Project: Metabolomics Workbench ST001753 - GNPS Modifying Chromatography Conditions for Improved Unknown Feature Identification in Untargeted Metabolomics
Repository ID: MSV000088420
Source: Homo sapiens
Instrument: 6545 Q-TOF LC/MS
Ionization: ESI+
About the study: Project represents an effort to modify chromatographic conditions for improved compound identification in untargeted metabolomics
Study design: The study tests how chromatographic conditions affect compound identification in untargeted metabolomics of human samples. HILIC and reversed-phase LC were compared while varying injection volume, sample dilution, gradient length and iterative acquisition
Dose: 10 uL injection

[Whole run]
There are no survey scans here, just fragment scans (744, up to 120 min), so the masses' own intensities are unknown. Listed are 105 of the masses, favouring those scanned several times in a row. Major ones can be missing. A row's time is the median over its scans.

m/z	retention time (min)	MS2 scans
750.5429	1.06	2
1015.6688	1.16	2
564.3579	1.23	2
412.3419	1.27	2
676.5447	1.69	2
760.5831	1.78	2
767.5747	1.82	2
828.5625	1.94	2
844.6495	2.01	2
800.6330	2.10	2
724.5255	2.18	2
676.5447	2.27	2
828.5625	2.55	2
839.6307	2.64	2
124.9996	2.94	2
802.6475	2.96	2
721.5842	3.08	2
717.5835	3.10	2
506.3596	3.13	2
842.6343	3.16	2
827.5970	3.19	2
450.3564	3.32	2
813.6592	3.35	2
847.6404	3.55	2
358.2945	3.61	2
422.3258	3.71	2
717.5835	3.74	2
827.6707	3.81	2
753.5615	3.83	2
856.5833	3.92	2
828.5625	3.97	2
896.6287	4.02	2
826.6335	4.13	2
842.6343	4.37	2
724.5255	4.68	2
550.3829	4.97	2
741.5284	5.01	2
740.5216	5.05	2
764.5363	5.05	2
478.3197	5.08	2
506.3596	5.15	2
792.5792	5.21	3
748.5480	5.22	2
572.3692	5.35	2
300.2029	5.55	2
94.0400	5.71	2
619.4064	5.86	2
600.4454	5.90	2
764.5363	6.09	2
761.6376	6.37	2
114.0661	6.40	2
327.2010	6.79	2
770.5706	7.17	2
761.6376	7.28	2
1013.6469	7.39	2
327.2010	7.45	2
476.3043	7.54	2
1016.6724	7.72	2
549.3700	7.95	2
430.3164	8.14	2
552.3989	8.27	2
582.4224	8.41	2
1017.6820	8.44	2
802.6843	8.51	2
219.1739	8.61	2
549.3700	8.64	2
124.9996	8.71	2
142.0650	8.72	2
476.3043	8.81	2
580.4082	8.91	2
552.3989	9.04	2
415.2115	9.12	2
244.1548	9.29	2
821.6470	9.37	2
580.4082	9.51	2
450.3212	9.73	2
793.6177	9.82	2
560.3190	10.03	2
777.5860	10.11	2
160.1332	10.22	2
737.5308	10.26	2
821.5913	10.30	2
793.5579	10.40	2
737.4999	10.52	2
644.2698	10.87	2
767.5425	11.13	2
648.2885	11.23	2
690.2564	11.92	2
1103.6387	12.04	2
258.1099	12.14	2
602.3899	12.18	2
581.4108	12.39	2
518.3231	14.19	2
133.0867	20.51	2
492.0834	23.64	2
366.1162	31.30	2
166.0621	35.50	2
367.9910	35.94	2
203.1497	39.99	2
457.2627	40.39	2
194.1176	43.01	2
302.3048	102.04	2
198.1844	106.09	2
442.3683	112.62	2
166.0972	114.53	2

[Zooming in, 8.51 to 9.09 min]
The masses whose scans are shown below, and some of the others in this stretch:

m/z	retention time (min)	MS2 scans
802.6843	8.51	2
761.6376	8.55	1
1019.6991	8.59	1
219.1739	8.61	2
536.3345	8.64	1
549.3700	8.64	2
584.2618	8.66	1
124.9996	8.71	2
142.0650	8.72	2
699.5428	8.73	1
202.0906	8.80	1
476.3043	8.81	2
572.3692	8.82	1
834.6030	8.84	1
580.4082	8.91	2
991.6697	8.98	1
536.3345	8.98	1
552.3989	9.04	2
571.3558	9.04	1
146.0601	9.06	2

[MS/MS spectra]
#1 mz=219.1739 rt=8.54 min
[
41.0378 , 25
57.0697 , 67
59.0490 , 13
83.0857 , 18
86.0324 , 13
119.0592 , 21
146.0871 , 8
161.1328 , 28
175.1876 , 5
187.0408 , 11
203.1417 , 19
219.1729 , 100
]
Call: The ion is C15H23O+.
Peaks: m/z 219.1729 precursor; m/z 203.1417 C14H19O+ (loss of CH4); m/z 161.1328 C12H17+ (loss of C3H6O); m/z 83.0857 C6H11+; m/z 59.0490 C3H7O+; m/z 57.0697 C4H9+; m/z 41.0378 C3H5+

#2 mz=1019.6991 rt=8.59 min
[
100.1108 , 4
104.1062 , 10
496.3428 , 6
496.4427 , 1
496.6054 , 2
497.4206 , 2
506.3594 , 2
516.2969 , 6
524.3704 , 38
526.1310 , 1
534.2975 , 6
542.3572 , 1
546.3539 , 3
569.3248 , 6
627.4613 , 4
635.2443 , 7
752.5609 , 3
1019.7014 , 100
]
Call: Small ions: 104.1062 C5H14NO+, 100.1108 C6H14N+. Often a marker: 104.1062 (choline); isomers are possible. Formula: undetermined. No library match.

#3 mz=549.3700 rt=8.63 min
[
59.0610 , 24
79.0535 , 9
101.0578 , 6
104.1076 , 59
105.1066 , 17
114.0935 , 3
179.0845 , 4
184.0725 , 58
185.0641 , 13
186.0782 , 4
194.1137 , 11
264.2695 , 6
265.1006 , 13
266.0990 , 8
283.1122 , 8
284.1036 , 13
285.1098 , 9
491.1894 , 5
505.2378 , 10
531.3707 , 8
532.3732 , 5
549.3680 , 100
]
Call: Small ions: 104.1076 C5H14NO+, 59.0610 C2H7N2+. Often a marker: 104.1076 (choline); isomers are possible. Formula: undetermined. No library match.

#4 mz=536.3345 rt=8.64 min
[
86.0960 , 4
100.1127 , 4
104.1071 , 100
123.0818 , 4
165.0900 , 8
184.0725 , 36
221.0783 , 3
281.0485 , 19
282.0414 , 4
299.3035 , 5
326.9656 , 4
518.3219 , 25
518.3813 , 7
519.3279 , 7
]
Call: Precursor loses H2O to 518.3219. Small ions: 104.1071 C5H14NO+. Often a marker: 104.1071 (choline); isomers are possible. Candidate ion formulas, none certain: C28H46N3O7+ 0.20. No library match. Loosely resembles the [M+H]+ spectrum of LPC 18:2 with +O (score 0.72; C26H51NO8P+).

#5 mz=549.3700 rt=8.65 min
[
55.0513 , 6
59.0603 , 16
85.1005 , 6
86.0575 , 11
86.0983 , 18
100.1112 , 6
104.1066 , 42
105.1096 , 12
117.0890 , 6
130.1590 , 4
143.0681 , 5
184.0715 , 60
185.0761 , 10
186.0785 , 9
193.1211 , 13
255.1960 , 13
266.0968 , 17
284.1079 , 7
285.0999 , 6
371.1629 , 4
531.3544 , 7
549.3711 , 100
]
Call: Small ions: 130.1590 C8H20N+, 104.1066 C5H14NO+, 100.1112 C6H14N+, 85.1005 C6H13+, 59.0603 C2H7N2+. Often a marker: 104.1066 (choline); isomers are possible. Formula: undetermined. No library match.

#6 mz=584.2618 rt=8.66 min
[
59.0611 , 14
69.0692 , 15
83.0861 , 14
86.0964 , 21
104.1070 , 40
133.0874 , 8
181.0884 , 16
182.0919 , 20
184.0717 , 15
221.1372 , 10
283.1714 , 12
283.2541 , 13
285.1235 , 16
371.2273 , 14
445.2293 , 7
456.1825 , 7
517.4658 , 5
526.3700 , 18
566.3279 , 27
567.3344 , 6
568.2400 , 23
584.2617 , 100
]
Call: Small ions: 104.1070 C5H14NO+, 86.0964 C5H12N+, 83.0861 C6H11+, 69.0692 C5H9+, 59.0611 C2H7N2+. Often a marker: 104.1070 (choline); isomers are possible. Formula: undetermined. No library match.

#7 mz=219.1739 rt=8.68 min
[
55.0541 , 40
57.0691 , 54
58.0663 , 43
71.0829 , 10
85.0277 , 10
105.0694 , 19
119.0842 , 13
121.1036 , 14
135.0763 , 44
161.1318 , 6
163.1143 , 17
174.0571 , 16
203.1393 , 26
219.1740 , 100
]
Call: Tentative composition C15H23O+.

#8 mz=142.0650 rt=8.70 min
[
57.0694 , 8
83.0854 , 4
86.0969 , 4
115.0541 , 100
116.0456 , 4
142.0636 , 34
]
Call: The ion is C10H8N+.
Peaks: m/z 142.0636 precursor; m/z 115.0541 C9H7+ (loss of HCN)

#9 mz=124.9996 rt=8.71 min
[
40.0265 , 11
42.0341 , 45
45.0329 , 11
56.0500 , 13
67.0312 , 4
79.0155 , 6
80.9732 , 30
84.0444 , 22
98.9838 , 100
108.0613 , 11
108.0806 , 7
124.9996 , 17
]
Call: Tentative composition C2H6O4P+. A better scan would help confirm this.
Peaks: m/z 124.9996 precursor; m/z 98.9838 H4O4P+ (loss of C2H2); m/z 80.9732 H2O3P+ (loss of C2H4O); m/z 45.0329 C2H5O+ (loss of HPO3)

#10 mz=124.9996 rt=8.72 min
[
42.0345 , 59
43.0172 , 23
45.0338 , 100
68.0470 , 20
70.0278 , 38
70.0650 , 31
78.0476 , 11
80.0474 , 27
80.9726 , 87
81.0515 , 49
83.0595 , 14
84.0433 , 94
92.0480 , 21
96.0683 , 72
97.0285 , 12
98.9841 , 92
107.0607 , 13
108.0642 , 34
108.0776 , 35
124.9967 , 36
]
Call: Precursor loses HPO3 to 45.0338. Small ions: 45.0338 C2H5O+, 43.0172 C2H3O+. Formula: undetermined. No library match.

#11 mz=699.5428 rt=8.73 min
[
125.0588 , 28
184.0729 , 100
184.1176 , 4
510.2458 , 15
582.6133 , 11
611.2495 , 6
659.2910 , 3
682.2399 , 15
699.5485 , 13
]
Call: Lipid: SM 34:3;O2 (C39H75N2O6P, [M+H]+).
Peaks: m/z 699.5485 precursor; m/z 125.0588 C7H9O2+

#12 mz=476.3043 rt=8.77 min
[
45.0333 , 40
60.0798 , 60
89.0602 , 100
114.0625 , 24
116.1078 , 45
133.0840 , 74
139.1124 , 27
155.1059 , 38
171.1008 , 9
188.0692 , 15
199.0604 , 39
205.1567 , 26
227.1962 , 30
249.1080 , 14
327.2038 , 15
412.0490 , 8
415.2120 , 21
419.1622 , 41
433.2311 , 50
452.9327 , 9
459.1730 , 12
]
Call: Small ions: 139.1124 C9H15O+, 116.1078 C6H14NO+, 89.0602 C4H9O2+, 60.0798 C3H10N+, 45.0333 C2H5O+. Often a marker: 89.0602 (polyethylene glycol unit); isomers are possible. Formula: undetermined. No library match.

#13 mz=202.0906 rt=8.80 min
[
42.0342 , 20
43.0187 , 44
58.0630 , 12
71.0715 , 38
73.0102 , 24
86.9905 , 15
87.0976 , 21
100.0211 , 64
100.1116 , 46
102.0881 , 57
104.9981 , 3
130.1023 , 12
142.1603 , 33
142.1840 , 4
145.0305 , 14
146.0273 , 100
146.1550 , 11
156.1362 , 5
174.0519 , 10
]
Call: Precursor loses C4H8 to 146.0273. Small ions: 100.1116 C6H14N+, 43.0187 C2H3O+, 42.0342 C2H4N+. Formula: undetermined. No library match.

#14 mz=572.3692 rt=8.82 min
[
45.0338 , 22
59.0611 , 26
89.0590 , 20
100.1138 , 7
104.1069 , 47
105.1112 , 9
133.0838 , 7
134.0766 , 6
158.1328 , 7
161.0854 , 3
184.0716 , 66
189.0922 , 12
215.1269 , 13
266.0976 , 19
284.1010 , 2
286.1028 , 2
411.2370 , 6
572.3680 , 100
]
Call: Level 3: LPC 22:4 | C30H54NO7P | [M+H]+.
Peaks: m/z 572.3680 precursor; m/z 215.1269 C11H19O4+; m/z 104.1069 C5H14NO+; m/z 45.0338 C2H5O+

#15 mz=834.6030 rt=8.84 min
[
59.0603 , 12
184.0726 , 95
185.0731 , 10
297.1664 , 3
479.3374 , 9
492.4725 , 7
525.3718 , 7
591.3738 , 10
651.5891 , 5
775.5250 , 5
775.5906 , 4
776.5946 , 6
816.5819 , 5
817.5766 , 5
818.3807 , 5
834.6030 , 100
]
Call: Ion C48H85NO8P+, likely [M+H]+ of C48H84NO8P; structure open. Likely class: Glycerophospholipids.
Peaks: m/z 834.6030 precursor; m/z 817.5766 C48H82O8P+ (loss of NH3); m/z 776.5946 C46H83NO6P+ (loss of C2H2O2); m/z 775.5250 C45H76O8P+ (loss of C3H9N); m/z 651.5891 C41H79O5+; m/z 525.3718 C30H54O5P+

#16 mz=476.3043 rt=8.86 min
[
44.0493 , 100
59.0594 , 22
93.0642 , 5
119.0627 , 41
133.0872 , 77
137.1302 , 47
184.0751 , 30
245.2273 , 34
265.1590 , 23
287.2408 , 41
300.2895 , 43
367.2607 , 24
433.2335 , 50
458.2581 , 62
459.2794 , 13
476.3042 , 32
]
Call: Precursor loses NH3 to 459.2794. Small ions: 59.0594 C2H7N2+, 44.0493 C2H6N+. Formula: undetermined. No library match.

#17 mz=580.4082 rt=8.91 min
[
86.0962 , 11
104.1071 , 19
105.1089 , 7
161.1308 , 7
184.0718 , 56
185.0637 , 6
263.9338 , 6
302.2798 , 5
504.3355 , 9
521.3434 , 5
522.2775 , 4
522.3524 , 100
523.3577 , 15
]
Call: Tentative composition C28H59N3O7P+.
Peaks: m/z 522.3524 C26H53NO7P+ (loss of C2H6N2); m/z 302.2798 C16H36N3O2+; m/z 104.1071 C5H14NO+; m/z 86.0962 C5H12N+

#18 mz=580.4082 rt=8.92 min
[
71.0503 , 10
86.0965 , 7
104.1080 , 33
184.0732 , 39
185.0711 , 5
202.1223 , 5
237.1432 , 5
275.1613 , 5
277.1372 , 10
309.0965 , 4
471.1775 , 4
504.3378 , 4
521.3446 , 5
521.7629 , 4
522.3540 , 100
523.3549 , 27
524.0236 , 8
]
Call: Tentative composition C28H59N3O7P+.
Peaks: m/z 522.3540 C26H53NO7P+ (loss of C2H6N2); m/z 202.1223 C13H16NO+; m/z 104.1080 C5H14NO+; m/z 86.0965 C5H12N+

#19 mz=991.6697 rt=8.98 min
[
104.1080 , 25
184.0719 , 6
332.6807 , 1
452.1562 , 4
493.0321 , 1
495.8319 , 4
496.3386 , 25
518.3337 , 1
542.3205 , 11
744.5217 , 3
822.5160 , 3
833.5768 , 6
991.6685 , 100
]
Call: Likely the lipid LPC 16:0 (C24H50NO7P, [2M+H]+). This ion alone may not settle the call.
Peaks: m/z 991.6685 precursor; m/z 104.1080 C5H14NO+

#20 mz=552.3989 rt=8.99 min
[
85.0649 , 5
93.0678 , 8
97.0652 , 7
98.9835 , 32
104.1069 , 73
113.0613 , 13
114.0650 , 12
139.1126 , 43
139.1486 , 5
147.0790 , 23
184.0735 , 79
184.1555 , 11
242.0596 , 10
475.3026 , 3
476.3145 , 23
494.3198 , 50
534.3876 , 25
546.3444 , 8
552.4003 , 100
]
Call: Precursor loses H2O to 534.3876. Small ions: 139.1486 C10H19+, 139.1126 C9H15O+, 114.0650 C4H8N3O+, 104.1069 C5H14NO+, 97.0652 C6H9O+. Often a marker: 104.1069 (choline); isomers are possible. Formula: undetermined. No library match.

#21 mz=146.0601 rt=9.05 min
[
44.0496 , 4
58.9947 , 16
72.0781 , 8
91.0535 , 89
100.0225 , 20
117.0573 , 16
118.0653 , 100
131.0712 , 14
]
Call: The ion is C9H8NO+.
Peaks: m/z 118.0653 C8H8N+ (loss of CO); m/z 117.0573 C8H7N+•; m/z 91.0535 C7H7+ (loss of C2HNO)

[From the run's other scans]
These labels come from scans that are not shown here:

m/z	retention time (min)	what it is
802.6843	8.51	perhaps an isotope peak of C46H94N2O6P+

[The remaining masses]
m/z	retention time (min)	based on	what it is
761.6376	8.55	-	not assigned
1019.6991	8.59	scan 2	not assigned
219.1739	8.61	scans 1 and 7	C15H23O+
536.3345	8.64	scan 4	not assigned
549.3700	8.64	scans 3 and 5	not assigned
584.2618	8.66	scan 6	not assigned
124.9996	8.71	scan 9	tentatively C2H6O4P+
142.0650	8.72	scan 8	C10H8N+
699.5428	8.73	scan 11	SM 34:3;O2, C39H75N2O6P [M+H]+
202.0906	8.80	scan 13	not assigned
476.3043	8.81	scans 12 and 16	not assigned
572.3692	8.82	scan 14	LPC 22:4, C30H54NO7P [M+H]+
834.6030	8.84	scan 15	probably C48H84NO8P [M+H]+
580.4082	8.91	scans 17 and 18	tentatively C28H59N3O7P+
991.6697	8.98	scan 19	likely LPC 16:0, C24H50NO7P [2M+H]+
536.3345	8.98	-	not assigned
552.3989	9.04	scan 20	not assigned
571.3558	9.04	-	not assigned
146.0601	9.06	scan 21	C9H8NO+